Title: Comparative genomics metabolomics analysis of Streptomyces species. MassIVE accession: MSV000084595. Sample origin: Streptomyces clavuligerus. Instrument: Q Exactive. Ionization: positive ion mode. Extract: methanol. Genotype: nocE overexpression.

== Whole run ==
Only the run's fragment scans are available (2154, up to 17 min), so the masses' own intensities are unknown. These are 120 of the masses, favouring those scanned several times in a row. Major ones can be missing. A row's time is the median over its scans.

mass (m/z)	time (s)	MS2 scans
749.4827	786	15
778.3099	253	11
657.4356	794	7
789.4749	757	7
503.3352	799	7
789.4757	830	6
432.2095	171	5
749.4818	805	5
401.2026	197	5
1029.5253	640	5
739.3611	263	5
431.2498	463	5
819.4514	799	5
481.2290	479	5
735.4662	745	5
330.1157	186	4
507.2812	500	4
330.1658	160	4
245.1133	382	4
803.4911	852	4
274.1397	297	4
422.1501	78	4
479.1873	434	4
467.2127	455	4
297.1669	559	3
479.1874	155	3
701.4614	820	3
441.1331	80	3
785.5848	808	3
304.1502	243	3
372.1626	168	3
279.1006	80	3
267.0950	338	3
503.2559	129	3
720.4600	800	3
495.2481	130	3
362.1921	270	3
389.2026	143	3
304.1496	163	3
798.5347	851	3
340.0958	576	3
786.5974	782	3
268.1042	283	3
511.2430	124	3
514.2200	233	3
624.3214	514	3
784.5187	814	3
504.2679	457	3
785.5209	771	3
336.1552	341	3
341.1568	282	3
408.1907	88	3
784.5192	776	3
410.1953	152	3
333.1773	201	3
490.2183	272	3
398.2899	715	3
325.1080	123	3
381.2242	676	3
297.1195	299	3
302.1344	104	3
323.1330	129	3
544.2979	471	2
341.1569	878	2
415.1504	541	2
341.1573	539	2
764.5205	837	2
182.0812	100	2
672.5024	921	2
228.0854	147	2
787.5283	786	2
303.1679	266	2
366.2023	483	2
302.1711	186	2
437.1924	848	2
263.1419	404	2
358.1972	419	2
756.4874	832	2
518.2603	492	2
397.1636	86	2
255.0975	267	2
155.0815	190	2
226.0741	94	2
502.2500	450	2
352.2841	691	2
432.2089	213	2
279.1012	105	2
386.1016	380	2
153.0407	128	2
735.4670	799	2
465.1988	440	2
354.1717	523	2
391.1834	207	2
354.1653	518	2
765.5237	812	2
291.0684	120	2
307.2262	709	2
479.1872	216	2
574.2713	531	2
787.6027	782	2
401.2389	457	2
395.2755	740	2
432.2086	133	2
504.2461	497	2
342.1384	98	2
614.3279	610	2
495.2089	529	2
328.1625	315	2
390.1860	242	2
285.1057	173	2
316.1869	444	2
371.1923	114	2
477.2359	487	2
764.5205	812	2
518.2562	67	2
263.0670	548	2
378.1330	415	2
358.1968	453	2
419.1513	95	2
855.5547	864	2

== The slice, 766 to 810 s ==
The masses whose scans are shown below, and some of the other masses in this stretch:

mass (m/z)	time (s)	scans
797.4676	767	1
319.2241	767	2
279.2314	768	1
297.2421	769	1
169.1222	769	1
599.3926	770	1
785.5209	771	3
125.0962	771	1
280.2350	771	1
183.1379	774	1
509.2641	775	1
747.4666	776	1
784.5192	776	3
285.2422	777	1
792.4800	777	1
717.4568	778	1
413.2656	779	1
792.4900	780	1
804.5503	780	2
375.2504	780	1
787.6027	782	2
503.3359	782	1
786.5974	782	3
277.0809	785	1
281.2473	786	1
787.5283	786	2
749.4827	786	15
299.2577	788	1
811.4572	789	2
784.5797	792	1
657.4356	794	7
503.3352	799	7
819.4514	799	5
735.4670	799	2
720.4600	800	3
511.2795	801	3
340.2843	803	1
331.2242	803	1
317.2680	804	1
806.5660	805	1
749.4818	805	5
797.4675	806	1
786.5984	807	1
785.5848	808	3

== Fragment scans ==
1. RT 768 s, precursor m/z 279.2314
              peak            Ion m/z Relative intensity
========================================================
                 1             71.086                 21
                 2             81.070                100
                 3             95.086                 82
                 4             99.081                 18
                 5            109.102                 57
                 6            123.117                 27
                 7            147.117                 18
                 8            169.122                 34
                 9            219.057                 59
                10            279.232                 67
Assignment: The ion is C18H31O2+.
Peak formulas, by exact mass:
  m/z 279.232 C18H31O2+ precursor
  m/z 169.122 C10H17O2+
  m/z 147.117 C11H15+
  m/z 123.117 C9H15+
  m/z 109.102 C8H13+
  m/z 99.081 C6H11O+
  m/z 95.086 C7H11+
  m/z 81.070 C6H9+
  m/z 71.086 C5H11+

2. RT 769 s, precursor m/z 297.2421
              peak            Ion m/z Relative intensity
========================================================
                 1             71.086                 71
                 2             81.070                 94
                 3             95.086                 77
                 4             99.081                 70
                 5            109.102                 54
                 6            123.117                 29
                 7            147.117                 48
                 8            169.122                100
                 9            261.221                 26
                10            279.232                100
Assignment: The ion is C18H33O3+.
Peak formulas, by exact mass:
  m/z 279.232 C18H31O2+
  m/z 261.221 C18H29O+
  m/z 169.122 C10H17O2+
  m/z 147.117 C11H15+
  m/z 123.117 C9H15+
  m/z 109.102 C8H13+
  m/z 99.081 C6H11O+
  m/z 95.086 C7H11+
  m/z 81.070 C6H9+
  m/z 71.086 C5H11+

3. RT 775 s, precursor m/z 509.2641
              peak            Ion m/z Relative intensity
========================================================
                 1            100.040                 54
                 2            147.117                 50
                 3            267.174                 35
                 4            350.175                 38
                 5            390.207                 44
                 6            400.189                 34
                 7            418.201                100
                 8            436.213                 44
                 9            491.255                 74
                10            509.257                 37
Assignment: Likely formula C29H36N2O6 ([M+H]+, ion C29H37N2O6+).
Peak formulas, by exact mass:
  m/z 491.255 C29H35N2O5+
  m/z 436.213 C26H30NO5+
  m/z 418.201 C26H28NO4+
  m/z 400.189 C23H28O6+•
  m/z 390.207 C25H28NO3+
  m/z 147.117 C11H15+
  m/z 100.040 C4H6NO2+

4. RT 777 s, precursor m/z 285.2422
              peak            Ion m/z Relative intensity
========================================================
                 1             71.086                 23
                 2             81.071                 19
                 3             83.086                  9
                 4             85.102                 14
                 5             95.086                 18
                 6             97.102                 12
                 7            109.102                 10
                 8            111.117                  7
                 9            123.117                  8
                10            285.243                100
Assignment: Fragments with one fitting formula: 123.117 C9H15+, 111.117 C8H15+, 109.102 C8H13+, 97.102 C7H13+, 95.086 C7H11+, 85.102 C6H13+, 83.086 C6H11+, 81.071 C6H9+.

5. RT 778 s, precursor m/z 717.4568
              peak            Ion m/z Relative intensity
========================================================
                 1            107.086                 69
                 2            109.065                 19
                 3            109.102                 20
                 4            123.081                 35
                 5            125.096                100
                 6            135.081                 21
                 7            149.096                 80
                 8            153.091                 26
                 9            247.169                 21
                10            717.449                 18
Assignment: The ion is C41H65O10+.
Peak formulas, by exact mass:
  m/z 247.169 C16H23O2+
  m/z 153.091 C9H13O2+
  m/z 149.096 C10H13O+
  m/z 135.081 C9H11O+
  m/z 125.096 C8H13O+
  m/z 123.081 C8H11O+
  m/z 109.102 C8H13+
  m/z 109.065 C7H9O+
  m/z 107.086 C8H11+

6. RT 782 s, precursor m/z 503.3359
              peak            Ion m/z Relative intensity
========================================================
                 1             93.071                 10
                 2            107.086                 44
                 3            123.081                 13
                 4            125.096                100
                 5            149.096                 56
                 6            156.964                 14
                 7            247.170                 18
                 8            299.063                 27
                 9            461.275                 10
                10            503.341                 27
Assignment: Ion formula probably C30H47O6+. This scan alone may not settle the call.
Peak formulas, by exact mass:
  m/z 503.341 C30H47O6+ precursor
  m/z 247.170 C16H23O2+
  m/z 149.096 C10H13O+
  m/z 125.096 C8H13O+
  m/z 123.081 C8H11O+
  m/z 107.086 C8H11+
  m/z 93.071 C7H9+

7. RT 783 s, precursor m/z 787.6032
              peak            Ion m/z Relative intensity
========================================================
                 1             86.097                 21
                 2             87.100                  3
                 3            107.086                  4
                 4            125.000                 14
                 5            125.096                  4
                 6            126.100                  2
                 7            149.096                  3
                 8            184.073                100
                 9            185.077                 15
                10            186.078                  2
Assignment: The ion is C44H85NO8P+. Likely class: Glycerophospholipids. The selected precursor is its M+1 isotope peak.

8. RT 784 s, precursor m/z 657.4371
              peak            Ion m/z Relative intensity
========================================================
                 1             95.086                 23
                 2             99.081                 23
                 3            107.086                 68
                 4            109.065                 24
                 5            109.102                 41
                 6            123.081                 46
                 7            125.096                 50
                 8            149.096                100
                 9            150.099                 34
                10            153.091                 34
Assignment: Tentatively C=CC=CCCC1OC2CCC3(C)OC4C(O)CC5(C)OC(CCC=C(C)C(C)=CC=O)C(C)CC5OC4CC3OC2CCC1(C)O or a related isomer (C39H60O8, [M+H]+).
Candidates for C39H60O8 [M+H]+, with the chance of each:
  C=CC=CCCC1OC2CCC3(C)OC4C(O)CC5(C)OC(CCC=C(C)C(C)=CC=O)C(C)CC5OC4CC3OC2CCC1(C)O (0.17)
  C=CC=CCCC1CC(C)(O)CC2OC3CC4OC5CC(C)C(CCC=C(C)C(C)=CC=O)OC5(C)CC(O)C4OC3(C)CCC2O1 (0.10)
  other (0.73)
Peak formulas, by exact mass:
  m/z 153.091 C9H13O2+
  m/z 149.096 C10H13O+
  m/z 125.096 C8H13O+
  m/z 123.081 C8H11O+
  m/z 109.102 C8H13+
  m/z 109.065 C7H9O+
  m/z 107.086 C8H11+
  m/z 99.081 C6H11O+
  m/z 95.086 C7H11+

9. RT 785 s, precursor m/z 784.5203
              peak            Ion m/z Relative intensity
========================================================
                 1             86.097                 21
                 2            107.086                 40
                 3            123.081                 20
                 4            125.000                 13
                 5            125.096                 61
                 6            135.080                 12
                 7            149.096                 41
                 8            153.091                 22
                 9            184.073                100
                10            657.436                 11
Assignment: Fragments with one fitting formula: 149.096 C10H13O+, 135.080 C9H11O+, 125.096 C8H13O+, 123.081 C8H11O+, 107.086 C8H11+, 86.097 C5H12N+.

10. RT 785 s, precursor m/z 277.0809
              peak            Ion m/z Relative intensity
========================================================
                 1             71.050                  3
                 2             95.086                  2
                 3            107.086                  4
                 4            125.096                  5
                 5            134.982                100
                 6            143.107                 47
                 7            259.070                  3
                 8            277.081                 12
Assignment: Likely formula C9H19O6P ([M+Na]+, ion C9H19NaO6P+).
Peak formulas, by exact mass:
  m/z 277.081 C9H19NaO6P+ precursor
  m/z 143.107 C8H15O2+
  m/z 134.982 CH5NaO4P+
  m/z 125.096 C8H13O+

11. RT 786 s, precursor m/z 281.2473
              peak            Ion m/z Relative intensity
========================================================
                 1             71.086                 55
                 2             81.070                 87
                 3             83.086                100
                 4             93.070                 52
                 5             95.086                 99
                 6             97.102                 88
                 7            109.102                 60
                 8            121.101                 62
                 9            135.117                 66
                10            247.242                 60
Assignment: The ion is C18H33O2+.
Peak formulas, by exact mass:
  m/z 135.117 C10H15+
  m/z 121.101 C9H13+
  m/z 109.102 C8H13+
  m/z 97.102 C7H13+
  m/z 95.086 C7H11+
  m/z 93.070 C7H9+
  m/z 83.086 C6H11+
  m/z 81.070 C6H9+
  m/z 71.086 C5H11+

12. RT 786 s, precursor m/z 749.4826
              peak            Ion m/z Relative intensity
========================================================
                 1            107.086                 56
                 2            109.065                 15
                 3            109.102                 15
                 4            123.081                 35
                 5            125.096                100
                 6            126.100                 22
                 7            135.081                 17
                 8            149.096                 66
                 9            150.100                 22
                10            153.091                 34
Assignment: The ion is C42H69O11+. This scan alone may not settle the call.
Peak formulas, by exact mass:
  m/z 153.091 C9H13O2+
  m/z 149.096 C10H13O+
  m/z 135.081 C9H11O+
  m/z 125.096 C8H13O+
  m/z 123.081 C8H11O+
  m/z 109.102 C8H13+
  m/z 109.065 C7H9O+
  m/z 107.086 C8H11+

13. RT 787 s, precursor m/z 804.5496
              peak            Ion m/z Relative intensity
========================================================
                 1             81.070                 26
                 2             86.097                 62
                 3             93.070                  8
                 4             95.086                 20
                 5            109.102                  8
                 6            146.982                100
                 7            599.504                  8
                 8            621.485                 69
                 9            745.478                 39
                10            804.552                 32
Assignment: A weak lead: PC 36:4, C44H80NO8P, [M+Na]+.
Peak formulas, by exact mass:
  m/z 804.552 C44H80NNaO8P+ precursor
  m/z 745.478 C41H71NaO8P+
  m/z 146.982 C2H5NaO4P+
  m/z 109.102 C8H13+
  m/z 95.086 C7H11+
  m/z 93.070 C7H9+
  m/z 86.097 C5H12N+
  m/z 81.070 C6H9+

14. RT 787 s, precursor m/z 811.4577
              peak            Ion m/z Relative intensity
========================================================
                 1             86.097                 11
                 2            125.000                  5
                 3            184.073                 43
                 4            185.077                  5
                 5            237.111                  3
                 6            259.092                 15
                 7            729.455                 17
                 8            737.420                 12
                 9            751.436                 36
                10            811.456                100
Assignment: Fragments with one fitting formula: 86.097 C5H12N+.

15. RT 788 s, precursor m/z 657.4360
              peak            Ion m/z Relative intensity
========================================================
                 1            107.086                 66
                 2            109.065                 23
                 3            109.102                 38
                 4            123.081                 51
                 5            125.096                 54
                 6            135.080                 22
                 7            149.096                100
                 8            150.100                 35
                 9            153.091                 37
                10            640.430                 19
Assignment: Tentatively C=CC=CCCC1OC2CCC3(C)OC4C(O)CC5(C)OC(CCC=C(C)C(C)=CC=O)C(C)CC5OC4CC3OC2CCC1(C)O or a related isomer (C39H60O8, [M+H]+).
Candidates for C39H60O8 [M+H]+, with the chance of each:
  C=CC=CCCC1OC2CCC3(C)OC4C(O)CC5(C)OC(CCC=C(C)C(C)=CC=O)C(C)CC5OC4CC3OC2CCC1(C)O (0.17)
  C=CC=CCCC1CC(C)(O)CC2OC3CC4OC5CC(C)C(CCC=C(C)C(C)=CC=O)OC5(C)CC(O)C4OC3(C)CCC2O1 (0.10)
  other (0.73)
Peak formulas, by exact mass:
  m/z 153.091 C9H13O2+
  m/z 149.096 C10H13O+
  m/z 135.080 C9H11O+
  m/z 125.096 C8H13O+
  m/z 123.081 C8H11O+
  m/z 109.102 C8H13+
  m/z 109.065 C7H9O+
  m/z 107.086 C8H11+

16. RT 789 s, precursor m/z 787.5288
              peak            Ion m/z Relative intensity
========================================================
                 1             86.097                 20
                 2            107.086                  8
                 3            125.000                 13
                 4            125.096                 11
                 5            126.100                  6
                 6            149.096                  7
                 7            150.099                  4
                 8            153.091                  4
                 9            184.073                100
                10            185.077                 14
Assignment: Fragments with one fitting formula: 149.096 C10H13O+, 125.096 C8H13O+, 107.086 C8H11+, 86.097 C5H12N+.

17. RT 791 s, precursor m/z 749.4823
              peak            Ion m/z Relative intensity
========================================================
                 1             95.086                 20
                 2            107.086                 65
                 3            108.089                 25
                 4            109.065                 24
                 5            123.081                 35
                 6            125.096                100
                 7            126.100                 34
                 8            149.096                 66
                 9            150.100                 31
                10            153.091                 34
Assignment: The ion is C42H69O11+. This scan alone may not settle the call.
Peak formulas, by exact mass:
  m/z 153.091 C9H13O2+
  m/z 149.096 C10H13O+
  m/z 125.096 C8H13O+
  m/z 123.081 C8H11O+
  m/z 109.065 C7H9O+
  m/z 107.086 C8H11+
  m/z 95.086 C7H11+

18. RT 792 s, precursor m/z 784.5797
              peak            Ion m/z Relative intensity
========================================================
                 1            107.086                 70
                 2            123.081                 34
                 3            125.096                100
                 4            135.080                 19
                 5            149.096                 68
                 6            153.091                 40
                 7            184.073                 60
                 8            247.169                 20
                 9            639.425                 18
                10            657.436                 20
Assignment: Fragments with one fitting formula: 149.096 C10H13O+, 135.080 C9H11O+, 125.096 C8H13O+, 123.081 C8H11O+, 107.086 C8H11+.

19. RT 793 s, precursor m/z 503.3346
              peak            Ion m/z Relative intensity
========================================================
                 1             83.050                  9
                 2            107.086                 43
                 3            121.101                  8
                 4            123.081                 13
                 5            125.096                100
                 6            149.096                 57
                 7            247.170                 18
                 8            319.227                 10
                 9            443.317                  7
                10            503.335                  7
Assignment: Fragments with one fitting formula: 149.096 C10H13O+, 125.096 C8H13O+, 123.081 C8H11O+, 121.101 C9H13+, 107.086 C8H11+, 83.050 C5H7O+.

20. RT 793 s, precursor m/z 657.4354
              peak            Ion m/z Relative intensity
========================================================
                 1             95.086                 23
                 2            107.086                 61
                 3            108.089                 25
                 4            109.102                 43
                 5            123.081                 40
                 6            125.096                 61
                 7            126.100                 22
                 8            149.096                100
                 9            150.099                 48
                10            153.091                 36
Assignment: Tentatively C=CC=CCCC1OC2CCC3(C)OC4C(O)CC5(C)OC(CCC=C(C)C(C)=CC=O)C(C)CC5OC4CC3OC2CCC1(C)O or a related isomer (C39H60O8, [M+H]+).
Candidates for C39H60O8 [M+H]+, with the chance of each:
  C=CC=CCCC1OC2CCC3(C)OC4C(O)CC5(C)OC(CCC=C(C)C(C)=CC=O)C(C)CC5OC4CC3OC2CCC1(C)O (0.16)
  C=CC=CCCC1CC(C)(O)CC2OC3CC4OC5CC(C)C(CCC=C(C)C(C)=CC=O)OC5(C)CC(O)C4OC3(C)CCC2O1 (0.10)
  other (0.74)
Peak formulas, by exact mass:
  m/z 153.091 C9H13O2+
  m/z 149.096 C10H13O+
  m/z 125.096 C8H13O+
  m/z 123.081 C8H11O+
  m/z 109.102 C8H13+
  m/z 107.086 C8H11+
  m/z 95.086 C7H11+

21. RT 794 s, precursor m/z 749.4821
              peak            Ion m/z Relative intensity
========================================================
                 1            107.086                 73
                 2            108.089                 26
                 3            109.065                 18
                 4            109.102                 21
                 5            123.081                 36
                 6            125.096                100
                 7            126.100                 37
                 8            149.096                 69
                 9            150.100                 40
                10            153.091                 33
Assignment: The ion is C42H69O11+. This scan alone may not settle the call.
Peak formulas, by exact mass:
  m/z 153.091 C9H13O2+
  m/z 149.096 C10H13O+
  m/z 125.096 C8H13O+
  m/z 123.081 C8H11O+
  m/z 109.102 C8H13+
  m/z 109.065 C7H9O+
  m/z 107.086 C8H11+

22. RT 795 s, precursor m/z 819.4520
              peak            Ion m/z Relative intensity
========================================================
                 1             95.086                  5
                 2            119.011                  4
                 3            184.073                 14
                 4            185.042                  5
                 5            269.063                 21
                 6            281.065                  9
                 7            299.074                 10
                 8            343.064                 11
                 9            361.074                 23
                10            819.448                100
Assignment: Fragments with one fitting formula: 95.086 C7H11+.

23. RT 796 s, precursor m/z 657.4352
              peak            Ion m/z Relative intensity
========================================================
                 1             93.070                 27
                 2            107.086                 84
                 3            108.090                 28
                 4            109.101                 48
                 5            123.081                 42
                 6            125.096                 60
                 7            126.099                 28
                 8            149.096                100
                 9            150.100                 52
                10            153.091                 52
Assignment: Tentatively C=CC=CCCC1OC2CCC3(C)OC4C(O)CC5(C)OC(CCC=C(C)C(C)=CC=O)C(C)CC5OC4CC3OC2CCC1(C)O or a related isomer (C39H60O8, [M+H]+).
Candidates for C39H60O8 [M+H]+, with the chance of each:
  C=CC=CCCC1OC2CCC3(C)OC4C(O)CC5(C)OC(CCC=C(C)C(C)=CC=O)C(C)CC5OC4CC3OC2CCC1(C)O (0.16)
  C=CC=CCCC1CC(C)(O)CC2OC3CC4OC5CC(C)C(CCC=C(C)C(C)=CC=O)OC5(C)CC(O)C4OC3(C)CCC2O1 (0.10)
  other (0.74)
Peak formulas, by exact mass:
  m/z 153.091 C9H13O2+
  m/z 149.096 C10H13O+
  m/z 125.096 C8H13O+
  m/z 123.081 C8H11O+
  m/z 109.101 C8H13+
  m/z 107.086 C8H11+
  m/z 93.070 C7H9+

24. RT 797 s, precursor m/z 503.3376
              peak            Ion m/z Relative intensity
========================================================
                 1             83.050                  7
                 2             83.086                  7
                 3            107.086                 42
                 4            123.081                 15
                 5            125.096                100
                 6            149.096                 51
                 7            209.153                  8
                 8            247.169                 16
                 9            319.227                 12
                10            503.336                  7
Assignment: Ion formula probably C30H47O6+. This scan alone may not settle the call.
Peak formulas, by exact mass:
  m/z 503.336 C30H47O6+ precursor
  m/z 319.227 C20H31O3+
  m/z 247.169 C16H23O2+
  m/z 209.153 C13H21O2+
  m/z 149.096 C10H13O+
  m/z 125.096 C8H13O+
  m/z 123.081 C8H11O+
  m/z 107.086 C8H11+
  m/z 83.086 C6H11+
  m/z 83.050 C5H7O+

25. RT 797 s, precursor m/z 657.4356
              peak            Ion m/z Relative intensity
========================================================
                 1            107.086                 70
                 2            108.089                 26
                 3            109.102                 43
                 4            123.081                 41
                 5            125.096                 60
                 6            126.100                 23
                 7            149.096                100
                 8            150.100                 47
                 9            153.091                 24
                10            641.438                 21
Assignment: Tentatively C=CC=CCCC1OC2CCC3(C)OC4C(O)CC5(C)OC(CCC=C(C)C(C)=CC=O)C(C)CC5OC4CC3OC2CCC1(C)O or a related isomer (C39H60O8, [M+H]+).
Candidates for C39H60O8 [M+H]+, with the chance of each:
  C=CC=CCCC1OC2CCC3(C)OC4C(O)CC5(C)OC(CCC=C(C)C(C)=CC=O)C(C)CC5OC4CC3OC2CCC1(C)O (0.17)
  C=CC=CCCC1CC(C)(O)CC2OC3CC4OC5CC(C)C(CCC=C(C)C(C)=CC=O)OC5(C)CC(O)C4OC3(C)CCC2O1 (0.10)
  other (0.73)
Peak formulas, by exact mass:
  m/z 153.091 C9H13O2+
  m/z 149.096 C10H13O+
  m/z 125.096 C8H13O+
  m/z 123.081 C8H11O+
  m/z 109.102 C8H13+
  m/z 107.086 C8H11+

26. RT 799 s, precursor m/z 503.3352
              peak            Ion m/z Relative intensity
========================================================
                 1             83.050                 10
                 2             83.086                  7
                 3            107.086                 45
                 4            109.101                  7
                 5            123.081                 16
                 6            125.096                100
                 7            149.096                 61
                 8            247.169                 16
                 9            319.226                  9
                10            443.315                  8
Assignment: Ion formula probably C30H47O6+. This scan alone may not settle the call.
Peak formulas, by exact mass:
  m/z 443.315 C28H43O4+
  m/z 319.226 C20H31O3+
  m/z 247.169 C16H23O2+
  m/z 149.096 C10H13O+
  m/z 125.096 C8H13O+
  m/z 123.081 C8H11O+
  m/z 109.101 C8H13+
  m/z 107.086 C8H11+
  m/z 83.086 C6H11+
  m/z 83.050 C5H7O+

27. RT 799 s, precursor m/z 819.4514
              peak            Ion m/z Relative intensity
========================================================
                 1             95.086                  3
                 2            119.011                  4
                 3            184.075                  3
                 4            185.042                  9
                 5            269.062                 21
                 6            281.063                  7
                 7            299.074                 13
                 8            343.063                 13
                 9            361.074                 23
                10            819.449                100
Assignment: Fragments with one fitting formula: 95.086 C7H11+.

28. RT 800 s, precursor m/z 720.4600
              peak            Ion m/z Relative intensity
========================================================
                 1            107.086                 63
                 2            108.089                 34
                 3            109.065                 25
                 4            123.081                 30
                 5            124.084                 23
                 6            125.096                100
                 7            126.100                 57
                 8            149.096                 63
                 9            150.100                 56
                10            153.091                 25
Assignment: Fragments with one fitting formula: 149.096 C10H13O+, 125.096 C8H13O+, 123.081 C8H11O+, 109.065 C7H9O+, 107.086 C8H11+.

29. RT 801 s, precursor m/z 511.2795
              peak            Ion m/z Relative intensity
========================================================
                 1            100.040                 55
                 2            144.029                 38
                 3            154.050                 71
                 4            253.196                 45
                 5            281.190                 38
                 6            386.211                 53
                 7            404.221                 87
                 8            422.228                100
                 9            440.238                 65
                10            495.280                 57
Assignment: Likely formula C29H38N2O6 ([M+H]+, ion C29H39N2O6+).
Peak formulas, by exact mass:
  m/z 404.221 C23H32O6+•
  m/z 386.211 C23H30O5+•
  m/z 281.190 C20H25O+
  m/z 253.196 C19H25+
  m/z 154.050 C7H8NO3+
  m/z 144.029 C5H6NO4+
  m/z 100.040 C4H6NO2+

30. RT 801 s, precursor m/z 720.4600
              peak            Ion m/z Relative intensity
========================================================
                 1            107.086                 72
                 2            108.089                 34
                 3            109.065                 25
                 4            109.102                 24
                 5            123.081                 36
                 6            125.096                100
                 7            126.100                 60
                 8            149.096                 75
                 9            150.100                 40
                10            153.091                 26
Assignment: Fragments with one fitting formula: 149.096 C10H13O+, 125.096 C8H13O+, 123.081 C8H11O+, 109.102 C8H13+, 109.065 C7H9O+, 107.086 C8H11+.

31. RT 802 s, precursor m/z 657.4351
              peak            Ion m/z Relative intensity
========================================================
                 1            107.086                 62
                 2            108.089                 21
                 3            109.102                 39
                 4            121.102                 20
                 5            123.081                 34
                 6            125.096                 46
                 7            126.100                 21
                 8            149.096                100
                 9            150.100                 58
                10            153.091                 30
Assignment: Tentatively C=CC=CCCC1OC2CCC3(C)OC4C(O)CC5(C)OC(CCC=C(C)C(C)=CC=O)C(C)CC5OC4CC3OC2CCC1(C)O or a related isomer (C39H60O8, [M+H]+).
Candidates for C39H60O8 [M+H]+, with the chance of each:
  C=CC=CCCC1OC2CCC3(C)OC4C(O)CC5(C)OC(CCC=C(C)C(C)=CC=O)C(C)CC5OC4CC3OC2CCC1(C)O (0.16)
  C=CC=CCCC1CC(C)(O)CC2OC3CC4OC5CC(C)C(CCC=C(C)C(C)=CC=O)OC5(C)CC(O)C4OC3(C)CCC2O1 (0.10)
  other (0.74)
Peak formulas, by exact mass:
  m/z 153.091 C9H13O2+
  m/z 149.096 C10H13O+
  m/z 125.096 C8H13O+
  m/z 123.081 C8H11O+
  m/z 121.102 C9H13+
  m/z 109.102 C8H13+
  m/z 107.086 C8H11+

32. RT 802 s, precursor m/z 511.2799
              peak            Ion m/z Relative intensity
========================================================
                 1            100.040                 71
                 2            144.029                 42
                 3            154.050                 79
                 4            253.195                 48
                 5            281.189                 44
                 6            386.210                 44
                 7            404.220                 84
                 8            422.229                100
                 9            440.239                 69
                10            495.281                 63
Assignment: Likely formula C29H38N2O6 ([M+H]+, ion C29H39N2O6+).
Peak formulas, by exact mass:
  m/z 404.220 C23H32O6+•
  m/z 386.210 C23H30O5+•
  m/z 253.195 C19H25+
  m/z 154.050 C7H8NO3+
  m/z 144.029 C5H6NO4+
  m/z 100.040 C4H6NO2+

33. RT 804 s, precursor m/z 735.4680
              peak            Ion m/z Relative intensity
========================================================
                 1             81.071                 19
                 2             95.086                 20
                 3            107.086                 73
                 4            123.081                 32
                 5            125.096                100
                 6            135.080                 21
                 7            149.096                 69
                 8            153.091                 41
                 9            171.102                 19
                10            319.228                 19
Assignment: Likely formula C41H66O11 ([M+H]+, ion C41H67O11+).
Peak formulas, by exact mass:
  m/z 319.228 C20H31O3+
  m/z 171.102 C9H15O3+
  m/z 153.091 C9H13O2+
  m/z 149.096 C10H13O+
  m/z 135.080 C9H11O+
  m/z 125.096 C8H13O+
  m/z 123.081 C8H11O+
  m/z 107.086 C8H11+
  m/z 95.086 C7H11+
  m/z 81.071 C6H9+

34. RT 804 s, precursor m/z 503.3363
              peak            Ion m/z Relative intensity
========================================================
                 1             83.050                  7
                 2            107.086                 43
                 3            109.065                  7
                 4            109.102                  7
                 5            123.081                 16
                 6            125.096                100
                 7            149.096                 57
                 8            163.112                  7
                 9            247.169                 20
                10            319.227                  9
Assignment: The ion is C30H47O6+. This scan alone may not settle the call.
Peak formulas, by exact mass:
  m/z 319.227 C20H31O3+
  m/z 247.169 C16H23O2+
  m/z 163.112 C11H15O+
  m/z 149.096 C10H13O+
  m/z 125.096 C8H13O+
  m/z 123.081 C8H11O+
  m/z 109.102 C8H13+
  m/z 109.065 C7H9O+
  m/z 107.086 C8H11+
  m/z 83.050 C5H7O+

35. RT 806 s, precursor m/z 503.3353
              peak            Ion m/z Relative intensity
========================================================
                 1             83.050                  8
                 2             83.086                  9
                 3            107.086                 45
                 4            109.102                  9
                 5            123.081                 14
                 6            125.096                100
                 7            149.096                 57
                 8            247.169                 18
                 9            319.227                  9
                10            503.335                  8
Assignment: Ion formula probably C30H47O6+. This scan alone may not settle the call.
Peak formulas, by exact mass:
  m/z 503.335 C30H47O6+ precursor
  m/z 319.227 C20H31O3+
  m/z 247.169 C16H23O2+
  m/z 149.096 C10H13O+
  m/z 125.096 C8H13O+
  m/z 123.081 C8H11O+
  m/z 109.102 C8H13+
  m/z 107.086 C8H11+
  m/z 83.086 C6H11+
  m/z 83.050 C5H7O+

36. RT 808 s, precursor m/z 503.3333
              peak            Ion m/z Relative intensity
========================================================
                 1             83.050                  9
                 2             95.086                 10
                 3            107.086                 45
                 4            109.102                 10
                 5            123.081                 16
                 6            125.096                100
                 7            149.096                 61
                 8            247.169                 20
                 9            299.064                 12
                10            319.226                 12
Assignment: Fragments with one fitting formula: 149.096 C10H13O+, 125.096 C8H13O+, 123.081 C8H11O+, 109.102 C8H13+, 107.086 C8H11+, 95.086 C7H11+, 83.050 C5H7O+. Tentative formulas, best first: C25H47N2O8+, score 0.15.

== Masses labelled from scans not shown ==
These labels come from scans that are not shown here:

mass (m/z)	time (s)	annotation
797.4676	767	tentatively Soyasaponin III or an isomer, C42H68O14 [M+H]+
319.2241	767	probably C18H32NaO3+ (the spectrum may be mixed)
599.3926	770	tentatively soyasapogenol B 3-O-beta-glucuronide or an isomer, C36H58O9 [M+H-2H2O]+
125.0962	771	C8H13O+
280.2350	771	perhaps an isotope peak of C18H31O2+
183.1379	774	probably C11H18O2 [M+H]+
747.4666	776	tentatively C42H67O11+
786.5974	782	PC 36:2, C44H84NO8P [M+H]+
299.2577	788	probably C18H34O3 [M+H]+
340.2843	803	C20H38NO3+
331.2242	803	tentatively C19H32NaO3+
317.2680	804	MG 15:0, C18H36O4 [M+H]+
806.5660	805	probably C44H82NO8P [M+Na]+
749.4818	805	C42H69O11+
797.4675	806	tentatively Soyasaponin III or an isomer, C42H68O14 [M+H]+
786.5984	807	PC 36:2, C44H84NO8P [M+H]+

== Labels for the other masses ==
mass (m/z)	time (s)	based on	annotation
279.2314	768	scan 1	C18H31O2+
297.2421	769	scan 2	C18H33O3+
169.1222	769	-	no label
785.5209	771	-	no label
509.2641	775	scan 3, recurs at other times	probably C29H36N2O6 [M+H]+ (perhaps background, or a peak's tail)
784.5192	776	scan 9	no label
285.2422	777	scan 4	no label
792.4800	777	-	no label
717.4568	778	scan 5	C41H65O10+
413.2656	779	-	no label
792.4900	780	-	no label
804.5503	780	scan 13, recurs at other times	tentatively PC 36:4, C44H80NO8P [M+Na]+ (perhaps background, or a peak's tail)
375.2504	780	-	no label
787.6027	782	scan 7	perhaps an isotope peak of C44H85NO8P+
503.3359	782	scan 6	tentatively C30H47O6+
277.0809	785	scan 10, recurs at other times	probably C9H19O6P [M+Na]+ (perhaps background, or a peak's tail)
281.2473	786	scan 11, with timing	probably [M+H-H2O]+ of the molecule that gives 299.2577 (C18H34O3)
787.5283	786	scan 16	no label
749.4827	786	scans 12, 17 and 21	probably C42H69O11+
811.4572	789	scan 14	no label
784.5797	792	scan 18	no label
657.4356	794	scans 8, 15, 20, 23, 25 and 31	tentatively C=CC=CCCC1OC2CCC3(C)OC4C(O)CC5(C)OC(CCC=C(C)C(C)=CC=O)C(C)CC5OC4CC3OC2CCC1(C)O or an isomer, C39H60O8 [M+H]+
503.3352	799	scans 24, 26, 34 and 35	tentatively C30H47O6+
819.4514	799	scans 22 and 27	no label
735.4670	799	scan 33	probably C41H66O11 [M+H]+
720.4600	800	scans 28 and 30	no label
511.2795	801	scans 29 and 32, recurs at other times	probably C29H38N2O6 [M+H]+ (perhaps background, or a peak's tail)
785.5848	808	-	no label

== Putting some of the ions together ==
- At 788 s, 2 masses probably come from one molecule, C18H34O3: 299.2577 [M+H]+ and 281.2473 [M+H-H2O]+.